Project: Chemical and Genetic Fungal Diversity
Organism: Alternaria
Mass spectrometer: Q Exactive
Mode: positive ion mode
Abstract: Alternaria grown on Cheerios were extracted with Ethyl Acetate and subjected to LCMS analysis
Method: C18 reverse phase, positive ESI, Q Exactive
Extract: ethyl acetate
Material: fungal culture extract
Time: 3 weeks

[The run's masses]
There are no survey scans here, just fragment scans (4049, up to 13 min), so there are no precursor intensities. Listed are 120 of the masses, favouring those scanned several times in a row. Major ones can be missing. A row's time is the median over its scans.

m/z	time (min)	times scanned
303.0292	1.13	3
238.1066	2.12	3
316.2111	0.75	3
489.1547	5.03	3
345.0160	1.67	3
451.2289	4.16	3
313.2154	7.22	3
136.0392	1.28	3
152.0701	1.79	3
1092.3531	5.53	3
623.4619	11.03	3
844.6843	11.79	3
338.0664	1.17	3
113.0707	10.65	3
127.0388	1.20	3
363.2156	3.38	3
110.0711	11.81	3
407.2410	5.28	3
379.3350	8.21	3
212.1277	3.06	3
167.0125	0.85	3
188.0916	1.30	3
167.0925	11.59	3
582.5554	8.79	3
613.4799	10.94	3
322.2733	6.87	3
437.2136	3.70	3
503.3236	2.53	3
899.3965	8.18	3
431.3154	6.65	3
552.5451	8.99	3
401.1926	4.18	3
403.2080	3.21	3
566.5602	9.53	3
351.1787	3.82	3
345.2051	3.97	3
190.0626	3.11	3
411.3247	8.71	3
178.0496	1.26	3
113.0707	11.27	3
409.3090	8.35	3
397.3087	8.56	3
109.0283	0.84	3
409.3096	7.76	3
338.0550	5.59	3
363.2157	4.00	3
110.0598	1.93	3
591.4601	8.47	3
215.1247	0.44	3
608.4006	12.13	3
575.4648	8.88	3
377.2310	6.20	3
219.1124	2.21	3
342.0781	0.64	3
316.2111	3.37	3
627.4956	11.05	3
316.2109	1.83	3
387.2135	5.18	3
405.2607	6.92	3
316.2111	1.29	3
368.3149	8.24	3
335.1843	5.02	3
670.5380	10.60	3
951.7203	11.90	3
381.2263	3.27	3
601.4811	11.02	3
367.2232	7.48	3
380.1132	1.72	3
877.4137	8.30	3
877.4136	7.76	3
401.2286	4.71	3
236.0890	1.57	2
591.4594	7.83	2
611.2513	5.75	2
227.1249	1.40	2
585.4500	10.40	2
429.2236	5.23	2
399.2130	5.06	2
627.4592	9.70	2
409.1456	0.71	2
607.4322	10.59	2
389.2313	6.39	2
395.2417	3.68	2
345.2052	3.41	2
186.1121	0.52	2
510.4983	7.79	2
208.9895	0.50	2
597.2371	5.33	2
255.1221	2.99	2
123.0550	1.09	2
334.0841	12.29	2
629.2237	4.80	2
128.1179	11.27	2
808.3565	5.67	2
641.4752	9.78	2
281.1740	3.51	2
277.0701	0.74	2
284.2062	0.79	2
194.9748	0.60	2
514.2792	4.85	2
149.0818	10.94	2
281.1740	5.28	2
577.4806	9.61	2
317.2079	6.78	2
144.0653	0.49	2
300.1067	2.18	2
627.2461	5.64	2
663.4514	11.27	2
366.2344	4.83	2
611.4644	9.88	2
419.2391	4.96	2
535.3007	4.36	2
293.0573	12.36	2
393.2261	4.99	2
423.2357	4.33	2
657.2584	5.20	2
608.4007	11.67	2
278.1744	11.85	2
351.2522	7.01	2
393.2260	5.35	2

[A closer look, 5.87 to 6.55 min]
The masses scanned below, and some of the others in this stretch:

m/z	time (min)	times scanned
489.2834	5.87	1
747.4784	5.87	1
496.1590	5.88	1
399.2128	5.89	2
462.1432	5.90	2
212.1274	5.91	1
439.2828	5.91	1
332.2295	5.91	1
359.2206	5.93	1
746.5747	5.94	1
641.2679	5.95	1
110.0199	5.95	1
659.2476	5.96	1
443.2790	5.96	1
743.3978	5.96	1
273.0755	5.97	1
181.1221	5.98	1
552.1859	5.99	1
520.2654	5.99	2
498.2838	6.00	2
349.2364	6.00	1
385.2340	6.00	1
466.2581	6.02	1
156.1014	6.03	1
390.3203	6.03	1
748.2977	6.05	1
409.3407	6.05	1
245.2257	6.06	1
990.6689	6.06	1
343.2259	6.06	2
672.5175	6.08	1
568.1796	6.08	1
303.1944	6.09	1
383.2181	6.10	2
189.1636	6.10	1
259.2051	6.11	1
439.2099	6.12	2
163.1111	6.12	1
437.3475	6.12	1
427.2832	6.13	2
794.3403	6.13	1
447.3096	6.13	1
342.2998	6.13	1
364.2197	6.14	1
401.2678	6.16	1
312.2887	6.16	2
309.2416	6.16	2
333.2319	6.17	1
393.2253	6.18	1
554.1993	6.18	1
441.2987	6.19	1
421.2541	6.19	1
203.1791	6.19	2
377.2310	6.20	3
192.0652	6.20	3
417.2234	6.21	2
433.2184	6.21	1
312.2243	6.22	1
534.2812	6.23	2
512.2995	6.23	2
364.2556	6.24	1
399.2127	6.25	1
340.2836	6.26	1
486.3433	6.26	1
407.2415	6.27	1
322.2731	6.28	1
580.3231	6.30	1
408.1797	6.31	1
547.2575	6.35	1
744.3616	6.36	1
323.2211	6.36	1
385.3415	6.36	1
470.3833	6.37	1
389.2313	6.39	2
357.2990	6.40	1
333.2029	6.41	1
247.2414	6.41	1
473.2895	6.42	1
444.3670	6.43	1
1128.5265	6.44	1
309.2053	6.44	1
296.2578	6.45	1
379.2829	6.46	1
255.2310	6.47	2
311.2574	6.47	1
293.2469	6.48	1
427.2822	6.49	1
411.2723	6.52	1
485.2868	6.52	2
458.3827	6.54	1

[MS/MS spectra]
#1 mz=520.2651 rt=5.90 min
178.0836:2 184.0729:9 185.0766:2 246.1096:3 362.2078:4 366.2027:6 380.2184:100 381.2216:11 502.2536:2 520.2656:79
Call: Ion C29H39NNaO6+, likely [M+Na]+ of C29H39NO6; structure open. Confidence 0.83.
Assigned peaks:
- 520.2656 C29H39NNaO6+ (precursor)
- 380.2184 C22H31NNaO3+ (loss of C7H8O3)
- 366.2027 C21H29NNaO3+ (loss of C8H10O3)

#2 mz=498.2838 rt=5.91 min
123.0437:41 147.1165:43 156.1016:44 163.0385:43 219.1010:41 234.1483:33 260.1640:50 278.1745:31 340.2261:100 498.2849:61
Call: Elutes with scan 1, and the two masses fit one molecule, C29H39NO6, as [M+Na]+ there and [M+H]+ here. The ion is then C29H40NO6+.
Assigned peaks:
- 498.2849 C29H40NO6+ (precursor)
- 340.2261 C22H30NO2+ (loss of C7H10O4)
- 278.1745 C16H24NO3+
- 260.1640 C16H22NO2+
- 234.1483 C14H20NO2+
- 219.1010 C13H15O3+
- 163.0385 C9H7O3+
- 156.1016 C8H14NO2+
- 147.1165 C11H15+
- 123.0437 C7H7O2+

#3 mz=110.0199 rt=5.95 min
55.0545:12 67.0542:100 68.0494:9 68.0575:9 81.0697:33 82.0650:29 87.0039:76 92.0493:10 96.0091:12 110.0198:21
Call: Not annotated.

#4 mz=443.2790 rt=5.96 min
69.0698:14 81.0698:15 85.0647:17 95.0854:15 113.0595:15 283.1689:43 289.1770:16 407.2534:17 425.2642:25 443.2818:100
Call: Fragments with one fitting formula: 113.0595 C6H9O2+, 95.0854 C7H11+, 85.0647 C5H9O+, 81.0698 C6H9+, 69.0698 C5H9+.

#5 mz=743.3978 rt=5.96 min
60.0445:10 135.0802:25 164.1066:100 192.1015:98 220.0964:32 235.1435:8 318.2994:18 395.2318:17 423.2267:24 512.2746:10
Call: Tentative composition C42H55N4O8+. Confidence 0.78.
Assigned peaks:
- 512.2746 C28H38N3O6+
- 423.2267 C25H31N2O4+
- 395.2318 C24H31N2O3+
- 318.2994 C18H40NO3+
- 235.1435 C13H19N2O2+
- 220.0964 C12H14NO3+
- 192.1015 C11H14NO2+
- 164.1066 C10H14NO+
- 135.0802 C9H11O+
- 60.0445 C2H6NO+

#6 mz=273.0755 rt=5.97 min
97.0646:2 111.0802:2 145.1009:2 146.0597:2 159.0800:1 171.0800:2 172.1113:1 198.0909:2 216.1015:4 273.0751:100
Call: Tentative composition C15H13O5+.

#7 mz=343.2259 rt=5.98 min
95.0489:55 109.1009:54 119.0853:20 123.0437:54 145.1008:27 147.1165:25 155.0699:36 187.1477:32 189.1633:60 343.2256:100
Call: Composition C22H31O3+; not identified further. Confidence 1.00.
Assigned peaks:
- 343.2256 C22H31O3+ (precursor)
- 189.1633 C14H21+ (loss of C8H10O3)
- 187.1477 C14H19+ (loss of C8H12O3)
- 155.0699 C8H11O3+ (loss of C14H20)
- 147.1165 C11H15+ (loss of C11H16O3)
- 145.1008 C11H13+ (loss of C11H18O3)
- 123.0437 C7H7O2+
- 119.0853 C9H11+
- 109.1009 C8H13+
- 95.0489 C6H7O+

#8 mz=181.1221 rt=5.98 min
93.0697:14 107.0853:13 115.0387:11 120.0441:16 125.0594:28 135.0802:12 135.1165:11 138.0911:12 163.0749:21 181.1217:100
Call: Composition C11H17O2+; not identified further. Confidence 0.99.
Ranked candidates:
- Dihydroactinidiolide, CC1(C)CCCC2(C)OC(=O)C=C12 as [M+H]+: 12%
- 2-(4-hydroxy-4-methylhexyl)-2H-furan-5-one, CCC(C)(O)CCCC1C=CC(=O)O1 as [M+H-H2O]+ (in silico): 5%
- something else: 83%
Assigned peaks:
- 181.1217 C11H17O2+ (precursor)
- 135.1165 C10H15+ (loss of CH2O2)
- 135.0802 C9H11O+ (loss of C2H6O)
- 125.0594 C7H9O2+ (loss of C4H8)
- 107.0853 C8H11+ (loss of C3H6O2)
- 93.0697 C7H9+ (loss of C4H8O2)

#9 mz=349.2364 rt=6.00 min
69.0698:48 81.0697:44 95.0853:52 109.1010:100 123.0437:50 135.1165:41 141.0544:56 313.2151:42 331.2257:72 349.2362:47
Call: Composition C21H33O4+; not identified further. Confidence 1.00.
Assigned peaks:
- 349.2362 C21H33O4+ (precursor)
- 331.2257 C21H31O3+ (loss of H2O)
- 313.2151 C21H29O2+ (loss of 2 H2O)
- 141.0544 C7H9O3+
- 135.1165 C10H15+
- 123.0437 C7H7O2+
- 109.1010 C8H13+
- 95.0853 C7H11+
- 81.0697 C6H9+
- 69.0698 C5H9+

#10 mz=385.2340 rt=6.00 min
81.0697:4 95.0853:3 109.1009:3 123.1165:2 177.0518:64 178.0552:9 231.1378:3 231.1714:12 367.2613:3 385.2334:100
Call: Ion C22H34NaO4+, likely [M+Na]+ of C22H34O4; structure open. Confidence 0.97.
Assigned peaks:
- 385.2334 C22H34NaO4+ (precursor)
- 231.1714 C14H24NaO+ (loss of C8H10O3)
- 177.0518 C8H10NaO3+
- 109.1009 C8H13+
- 95.0853 C7H11+
- 81.0697 C6H9+

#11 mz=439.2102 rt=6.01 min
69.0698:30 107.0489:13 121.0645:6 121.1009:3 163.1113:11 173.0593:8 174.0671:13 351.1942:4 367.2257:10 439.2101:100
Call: Composition C26H31O6+; not identified further. Confidence 0.97.
Assigned peaks:
- 439.2101 C26H31O6+ (precursor)
- 367.2257 C24H31O3+ (loss of C2O3)
- 351.1942 C23H27O3+ (loss of C3H4O3)
- 174.0671 C11H10O2+•
- 173.0593 C11H9O2+
- 163.1113 C11H15O+
- 121.0645 C8H9O+
- 107.0489 C7H7O+
- 69.0698 C5H9+

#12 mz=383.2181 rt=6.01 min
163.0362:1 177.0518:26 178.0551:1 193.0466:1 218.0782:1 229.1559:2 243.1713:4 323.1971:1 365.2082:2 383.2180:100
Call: Ion C22H32NaO4+, likely [M+Na]+ of C22H32O4; structure open. Confidence 0.97.
Ranked candidates for C22H32O4 [M+Na]+:
- BCA 5, COC1CCC(=O)C(CC2C(C(C)=CCC=C(C)C)=CCC2(C)O)=C1O: 8%
- Tricycloalternarene 10b, COC1CCC2=C(CC3C(C(C)CCC=C(C)CO)=CCC3(C)O2)C1=O: 6%
- something else: 86%
Assigned peaks:
- 383.2180 C22H32NaO4+ (precursor)
- 365.2082 C22H30NaO3+ (loss of H2O)
- 243.1713 C15H24NaO+ (loss of C7H8O3)
- 229.1559 C14H22NaO+ (loss of C8H10O3)
- 177.0518 C8H10NaO3+

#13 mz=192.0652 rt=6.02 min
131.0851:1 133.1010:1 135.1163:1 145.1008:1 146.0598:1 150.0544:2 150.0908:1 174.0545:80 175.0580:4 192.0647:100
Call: Composition C10H10NO3+; not identified further. Confidence 1.00.
Assigned peaks:
- 192.0647 C10H10NO3+ (precursor)
- 174.0545 C10H8NO2+ (loss of H2O)

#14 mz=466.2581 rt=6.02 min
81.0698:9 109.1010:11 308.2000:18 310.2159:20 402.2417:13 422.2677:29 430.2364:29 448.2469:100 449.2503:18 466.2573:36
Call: Tentative composition C28H36NO5+. Confidence 0.77.
Assigned peaks:
- 466.2573 C28H36NO5+ (precursor)
- 448.2469 C28H34NO4+ (loss of H2O)
- 430.2364 C28H32NO3+ (loss of 2 H2O)
- 422.2677 C27H36NO3+ (loss of CO2)
- 402.2417 C27H32NO2+ (loss of CH2O2 + H2O)
- 310.2159 C21H28NO+ (loss of C7H8O4)
- 308.2000 C21H26NO+ (loss of C7H10O4)
- 109.1010 C8H13+
- 81.0698 C6H9+

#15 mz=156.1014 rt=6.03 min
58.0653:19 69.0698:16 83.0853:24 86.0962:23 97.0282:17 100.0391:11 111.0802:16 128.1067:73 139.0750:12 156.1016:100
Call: C8H13NO2, [M+H]+: Bemegride or an isomer (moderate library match). C1(C)(CC)CC(=O)NC(=O)C1.
Assigned peaks:
- 156.1016 C8H14NO2+ (precursor)
- 139.0750 C8H11O2+ (loss of NH3)
- 128.1067 C7H14NO+ (loss of CO)
- 111.0802 C7H11O+ (loss of CH3NO)
- 86.0962 C5H12N+ (loss of C3H2O2)
- 83.0853 C6H11+ (loss of C2H3NO2)
- 69.0698 C5H9+ (loss of C3H5NO2)

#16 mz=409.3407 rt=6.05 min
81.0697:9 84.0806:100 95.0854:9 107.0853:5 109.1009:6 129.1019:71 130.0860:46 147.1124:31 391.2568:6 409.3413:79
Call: Ion C24H45N2O3+, likely [M+H]+ of C24H44N2O3; structure open. Confidence 0.96. Likely class: Carboxylic acids and derivatives.
Assigned peaks:
- 409.3413 C24H45N2O3+ (precursor)
- 147.1124 C6H15N2O2+
- 130.0860 C6H12NO2+
- 129.1019 C6H13N2O+
- 109.1009 C8H13+
- 107.0853 C8H11+
- 95.0854 C7H11+
- 84.0806 C5H10N+
- 81.0697 C6H9+

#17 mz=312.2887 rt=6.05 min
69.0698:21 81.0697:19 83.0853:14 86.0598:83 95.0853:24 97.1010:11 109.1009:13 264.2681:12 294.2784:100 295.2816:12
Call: Composition C19H38NO2+; not identified further. Confidence 1.00.
Assigned peaks:
- 294.2784 C19H36NO+ (loss of H2O)
- 264.2681 C18H34N+ (loss of CH4O2)
- 109.1009 C8H13+
- 97.1010 C7H13+
- 95.0853 C7H11+
- 86.0598 C4H8NO+
- 83.0853 C6H11+
- 81.0697 C6H9+
- 69.0698 C5H9+

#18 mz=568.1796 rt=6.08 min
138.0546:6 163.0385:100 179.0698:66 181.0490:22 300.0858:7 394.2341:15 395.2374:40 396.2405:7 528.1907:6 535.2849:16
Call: Tentative composition C29H30NO11+. Confidence 0.51.
Assigned peaks:
- 300.0858 C16H14NO5+
- 181.0490 C9H9O4+
- 179.0698 C10H11O3+
- 163.0385 C9H7O3+
- 138.0546 C7H8NO2+

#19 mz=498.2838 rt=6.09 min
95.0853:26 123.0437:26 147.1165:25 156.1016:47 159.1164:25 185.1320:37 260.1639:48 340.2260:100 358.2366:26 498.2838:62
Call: Appears at about the same time as scan 1, and the two masses fit one molecule, C29H39NO6, as [M+Na]+ there and [M+H]+ here. The ion is then C29H40NO6+.
Assigned peaks:
- 498.2838 C29H40NO6+ (precursor)
- 358.2366 C22H32NO3+ (loss of C7H8O3)
- 340.2260 C22H30NO2+ (loss of C7H10O4)
- 260.1639 C16H22NO2+
- 185.1320 C14H17+
- 159.1164 C12H15+
- 156.1016 C8H14NO2+
- 147.1165 C11H15+
- 123.0437 C7H7O2+
- 95.0853 C7H11+

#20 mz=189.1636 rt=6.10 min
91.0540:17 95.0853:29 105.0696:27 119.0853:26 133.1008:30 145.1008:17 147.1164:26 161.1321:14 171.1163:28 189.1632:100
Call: Composition C14H21+; not identified further. Confidence 1.00.
Assigned peaks:
- 189.1632 C14H21+ (precursor)
- 161.1321 C12H17+ (loss of C2H4)
- 147.1164 C11H15+ (loss of C3H6)
- 145.1008 C11H13+ (loss of C3H8)
- 133.1008 C10H13+ (loss of C4H8)
- 119.0853 C9H11+ (loss of C5H10)
- 105.0696 C8H9+ (loss of C6H12)
- 95.0853 C7H11+ (loss of C7H10)
- 91.0540 C7H7+ (loss of C7H14)

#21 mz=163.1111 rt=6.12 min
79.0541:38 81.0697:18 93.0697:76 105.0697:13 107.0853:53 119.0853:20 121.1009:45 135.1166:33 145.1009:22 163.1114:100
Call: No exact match. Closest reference: 3-(2-methylpropyl)-3a,4,5,6-tetrahydro-2-benzofuran-1(3h)-one, CC(C)CC1OC(=O)C2=CCCCC21 ([M+H-H2O]+ 177.1274), shifted by -14.0157 (-CH2). Ion formula C11H15O+. The scaffold is a hypothesis.
Assigned peaks:
- 163.1114 C11H15O+ (precursor)
- 145.1009 C11H13+ (loss of H2O)
- 135.1166 C10H15+ (loss of CO)
- 119.0853 C9H11+ (loss of C2H4O)
- 107.0853 C8H11+ (loss of C3H4O)
- 105.0697 C8H9+ (loss of C3H6O)
- 93.0697 C7H9+ (loss of C4H6O)
- 81.0697 C6H9+ (loss of C5H6O)
- 79.0541 C6H7+ (loss of C5H8O)

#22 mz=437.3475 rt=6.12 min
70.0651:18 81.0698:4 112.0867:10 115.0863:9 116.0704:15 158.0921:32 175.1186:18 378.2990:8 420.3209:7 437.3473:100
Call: Ion C24H45N4O3+, likely [M+H]+ of C24H44N4O3; structure open. Confidence 0.99.
Assigned peaks:
- 437.3473 C24H45N4O3+ (precursor)
- 420.3209 C24H42N3O3+ (loss of NH3)
- 378.2990 C23H40NO3+ (loss of CH5N3)
- 175.1186 C6H15N4O2+
- 158.0921 C6H12N3O2+
- 116.0704 C5H10NO2+
- 115.0863 C5H11N2O+
- 112.0867 C5H10N3+
- 81.0698 C6H9+
- 70.0651 C4H8N+

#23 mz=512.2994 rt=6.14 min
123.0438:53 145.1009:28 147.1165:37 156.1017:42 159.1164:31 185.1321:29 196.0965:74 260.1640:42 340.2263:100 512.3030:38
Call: Tentative composition C30H42NO6+. Confidence 0.76.
Assigned peaks:
- 512.3030 C30H42NO6+ (precursor)
- 340.2263 C22H30NO2+ (loss of C8H12O4)
- 260.1640 C16H22NO2+
- 196.0965 C10H14NO3+
- 185.1321 C14H17+
- 159.1164 C12H15+
- 156.1017 C8H14NO2+
- 147.1165 C11H15+
- 145.1009 C11H13+
- 123.0438 C7H7O2+

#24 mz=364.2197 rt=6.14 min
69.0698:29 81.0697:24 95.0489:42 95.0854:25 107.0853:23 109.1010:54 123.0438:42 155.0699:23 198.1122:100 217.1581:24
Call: Fragments with one fitting formula: 155.0699 C8H11O3+, 123.0438 C7H7O2+, 109.1010 C8H13+, 107.0853 C8H11+, 95.0854 C7H11+, 95.0489 C6H7O+, 81.0697 C6H9+, 69.0698 C5H9+.

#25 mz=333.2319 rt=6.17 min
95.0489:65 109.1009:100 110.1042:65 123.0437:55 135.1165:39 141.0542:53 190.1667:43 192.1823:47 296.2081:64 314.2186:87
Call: Fragments with one fitting formula: 135.1165 C10H15+, 123.0437 C7H7O2+, 109.1009 C8H13+, 95.0489 C6H7O+.

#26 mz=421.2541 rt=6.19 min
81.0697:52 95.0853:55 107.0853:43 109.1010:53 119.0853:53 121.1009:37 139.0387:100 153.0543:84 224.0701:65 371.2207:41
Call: Fragments with one fitting formula: 153.0543 C8H9O3+, 139.0387 C7H7O3+, 119.0853 C9H11+, 109.1010 C8H13+, 107.0853 C8H11+, 95.0853 C7H11+, 81.0697 C6H9+.

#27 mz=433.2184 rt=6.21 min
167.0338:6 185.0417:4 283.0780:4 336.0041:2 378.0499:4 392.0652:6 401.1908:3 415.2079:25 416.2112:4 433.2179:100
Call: Ion C22H34NaO7+, likely [M+Na]+ of C22H34O7; structure open. Confidence 0.92.
Assigned peaks:
- 433.2179 C22H34NaO7+ (precursor)
- 415.2079 C22H32NaO6+ (loss of H2O)
- 283.0780 C11H16NaO7+ (loss of C11H18)
- 185.0417 C6H10NaO5+
- 167.0338 C8H7O4+

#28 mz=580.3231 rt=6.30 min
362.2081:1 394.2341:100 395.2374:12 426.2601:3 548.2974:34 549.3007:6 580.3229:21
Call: Ion C32H47NNaO7+, likely [M+Na]+ of C32H47NO7; structure open. Confidence 0.95.
Assigned peaks:
- 580.3229 C32H47NNaO7+ (precursor)
- 548.2974 C31H43NNaO6+ (loss of CH4O)
- 394.2341 C23H33NNaO3+ (loss of C9H14O4)

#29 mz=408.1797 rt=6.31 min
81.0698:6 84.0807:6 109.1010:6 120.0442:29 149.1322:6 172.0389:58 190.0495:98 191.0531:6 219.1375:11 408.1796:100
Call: Tentative composition C24H26NO5+. Confidence 0.76.
Assigned peaks:
- 408.1796 C24H26NO5+ (precursor)
- 219.1375 C14H19O2+ (loss of C10H7NO3)
- 190.0495 C10H8NO3+
- 172.0389 C10H6NO2+
- 149.1322 C11H17+
- 120.0442 C7H6NO+
- 109.1010 C8H13+
- 84.0807 C5H10N+
- 81.0698 C6H9+

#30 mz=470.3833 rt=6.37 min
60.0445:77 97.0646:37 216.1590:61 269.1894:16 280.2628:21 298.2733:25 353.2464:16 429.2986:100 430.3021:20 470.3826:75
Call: Tentative composition C27H52NO5+. A better scan would help confirm this. Confidence 0.76.
Assigned peaks:
- 470.3826 C27H52NO5+ (precursor)
- 298.2733 C18H36NO2+ (loss of C9H16O3)
- 280.2628 C18H34NO+ (loss of C9H18O4)
- 216.1590 C11H22NO3+
- 97.0646 C6H9O+
- 60.0445 C2H6NO+

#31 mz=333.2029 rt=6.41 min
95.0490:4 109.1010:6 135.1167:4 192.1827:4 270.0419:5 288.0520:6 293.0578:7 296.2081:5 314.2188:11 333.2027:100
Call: Tentative composition C18H30NaO4+. A better scan would help confirm this.

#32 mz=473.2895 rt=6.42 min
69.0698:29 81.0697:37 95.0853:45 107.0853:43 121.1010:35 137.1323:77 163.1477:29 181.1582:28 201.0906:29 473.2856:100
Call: Fragments with one fitting formula: 163.1477 C12H19+, 137.1323 C10H17+, 107.0853 C8H11+, 95.0853 C7H11+, 81.0697 C6H9+, 69.0698 C5H9+. Ranked ion formulas (unconfirmed): C29H37N4O2+ 0.11.

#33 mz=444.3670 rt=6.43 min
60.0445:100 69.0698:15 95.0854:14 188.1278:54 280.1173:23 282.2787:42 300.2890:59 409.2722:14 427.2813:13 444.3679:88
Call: Composition C25H50NO5+; not identified further. Confidence 0.94.
Assigned peaks:
- 444.3679 C25H50NO5+ (precursor)
- 300.2890 C18H38NO2+ (loss of C7H12O3)
- 282.2787 C18H36NO+ (loss of C7H14O4)
- 188.1278 C9H18NO3+
- 95.0854 C7H11+
- 69.0698 C5H9+
- 60.0445 C2H6NO+

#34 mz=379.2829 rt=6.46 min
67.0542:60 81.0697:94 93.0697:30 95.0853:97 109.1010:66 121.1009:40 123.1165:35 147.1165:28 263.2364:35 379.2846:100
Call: Composition C23H39O4+; not identified further. Confidence 1.00.
Assigned peaks:
- 379.2846 C23H39O4+ (precursor)
- 263.2364 C18H31O+ (loss of C5H8O3)
- 147.1165 C11H15+
- 123.1165 C9H15+
- 109.1010 C8H13+
- 95.0853 C7H11+
- 93.0697 C7H9+
- 81.0697 C6H9+
- 67.0542 C5H7+

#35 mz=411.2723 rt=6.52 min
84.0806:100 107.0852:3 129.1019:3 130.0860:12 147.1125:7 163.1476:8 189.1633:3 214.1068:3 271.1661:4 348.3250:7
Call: Fragments with one fitting formula: 163.1476 C12H19+, 147.1125 C6H15N2O2+, 130.0860 C6H12NO2+, 84.0806 C5H10N+.

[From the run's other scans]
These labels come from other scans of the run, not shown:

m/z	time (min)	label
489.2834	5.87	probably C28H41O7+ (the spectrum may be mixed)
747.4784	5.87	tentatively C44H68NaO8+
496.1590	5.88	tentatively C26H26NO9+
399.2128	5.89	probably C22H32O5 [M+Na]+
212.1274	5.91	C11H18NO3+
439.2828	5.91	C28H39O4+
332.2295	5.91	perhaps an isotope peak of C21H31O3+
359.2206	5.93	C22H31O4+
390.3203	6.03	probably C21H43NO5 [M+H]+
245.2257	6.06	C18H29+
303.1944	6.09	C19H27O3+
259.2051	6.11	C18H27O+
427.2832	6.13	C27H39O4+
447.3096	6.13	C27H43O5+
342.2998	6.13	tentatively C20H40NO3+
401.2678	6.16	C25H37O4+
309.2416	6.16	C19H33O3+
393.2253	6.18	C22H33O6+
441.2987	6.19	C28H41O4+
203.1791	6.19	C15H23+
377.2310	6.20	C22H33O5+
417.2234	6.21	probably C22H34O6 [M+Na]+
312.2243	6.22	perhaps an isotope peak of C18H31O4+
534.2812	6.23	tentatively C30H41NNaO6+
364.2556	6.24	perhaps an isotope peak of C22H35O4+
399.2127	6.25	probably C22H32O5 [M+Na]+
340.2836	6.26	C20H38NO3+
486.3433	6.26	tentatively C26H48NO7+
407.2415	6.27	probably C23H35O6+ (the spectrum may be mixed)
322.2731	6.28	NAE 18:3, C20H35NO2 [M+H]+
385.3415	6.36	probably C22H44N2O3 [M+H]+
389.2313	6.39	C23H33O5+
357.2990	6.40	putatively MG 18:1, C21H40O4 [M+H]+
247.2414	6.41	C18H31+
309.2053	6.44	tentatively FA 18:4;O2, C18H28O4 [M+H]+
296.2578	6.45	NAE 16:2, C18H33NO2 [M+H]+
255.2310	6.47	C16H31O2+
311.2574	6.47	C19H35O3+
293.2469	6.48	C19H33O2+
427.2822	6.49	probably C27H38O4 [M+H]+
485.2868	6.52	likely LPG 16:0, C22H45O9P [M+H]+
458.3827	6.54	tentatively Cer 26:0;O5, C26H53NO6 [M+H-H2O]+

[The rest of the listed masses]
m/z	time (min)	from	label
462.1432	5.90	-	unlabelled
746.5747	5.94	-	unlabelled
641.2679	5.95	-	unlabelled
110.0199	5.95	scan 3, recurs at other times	unlabelled (perhaps background, or a peak's tail)
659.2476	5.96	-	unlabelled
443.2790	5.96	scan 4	unlabelled
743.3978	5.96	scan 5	tentatively C42H55N4O8+
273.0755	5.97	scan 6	tentatively C15H13O5+
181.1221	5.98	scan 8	C11H17O2+
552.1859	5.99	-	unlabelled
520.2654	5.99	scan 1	probably C29H39NO6 [M+Na]+
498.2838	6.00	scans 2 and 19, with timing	probably [M+H]+ of the molecule that gives 520.2654 (C29H39NO6)
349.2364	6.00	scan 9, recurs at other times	C21H33O4+ (perhaps background, or a peak's tail)
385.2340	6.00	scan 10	probably C22H34O4 [M+Na]+
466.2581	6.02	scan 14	tentatively C28H36NO5+
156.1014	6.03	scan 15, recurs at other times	tentatively Bemegride or an isomer, C8H13NO2 [M+H]+ (perhaps background, or a peak's tail)
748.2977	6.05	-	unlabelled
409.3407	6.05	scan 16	probably C24H44N2O3 [M+H]+
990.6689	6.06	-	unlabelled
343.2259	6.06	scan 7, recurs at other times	C22H31O3+ (perhaps background, or a peak's tail)
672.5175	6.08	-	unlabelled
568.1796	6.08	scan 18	tentatively C29H30NO11+
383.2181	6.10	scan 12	probably C22H32O4 [M+Na]+
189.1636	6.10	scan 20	C14H21+
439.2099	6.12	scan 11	C26H31O6+
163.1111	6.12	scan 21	C11H15O+
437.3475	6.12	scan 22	probably C24H44N4O3 [M+H]+
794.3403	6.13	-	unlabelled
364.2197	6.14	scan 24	unlabelled
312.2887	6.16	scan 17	C19H38NO2+
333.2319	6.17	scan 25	unlabelled
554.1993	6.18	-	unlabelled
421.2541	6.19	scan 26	unlabelled
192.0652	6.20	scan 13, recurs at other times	C10H10NO3+ (perhaps background, or a peak's tail)
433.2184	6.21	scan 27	probably C22H34O7 [M+Na]+
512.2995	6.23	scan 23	tentatively C30H42NO6+
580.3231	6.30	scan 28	probably C32H47NO7 [M+Na]+
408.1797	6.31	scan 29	tentatively C24H26NO5+
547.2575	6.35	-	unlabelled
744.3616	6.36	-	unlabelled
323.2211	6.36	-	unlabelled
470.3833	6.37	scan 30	tentatively C27H52NO5+
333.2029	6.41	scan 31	tentatively C18H30NaO4+
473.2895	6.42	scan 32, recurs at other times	unlabelled (perhaps background, or a peak's tail)
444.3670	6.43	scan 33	C25H50NO5+
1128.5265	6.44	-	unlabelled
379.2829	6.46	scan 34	C23H39O4+
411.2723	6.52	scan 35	unlabelled

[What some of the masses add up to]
- At 5.99 min, 2 masses probably come from one molecule, C29H39NO6: 520.2654 [M+Na]+ and 498.2838 [M+H]+.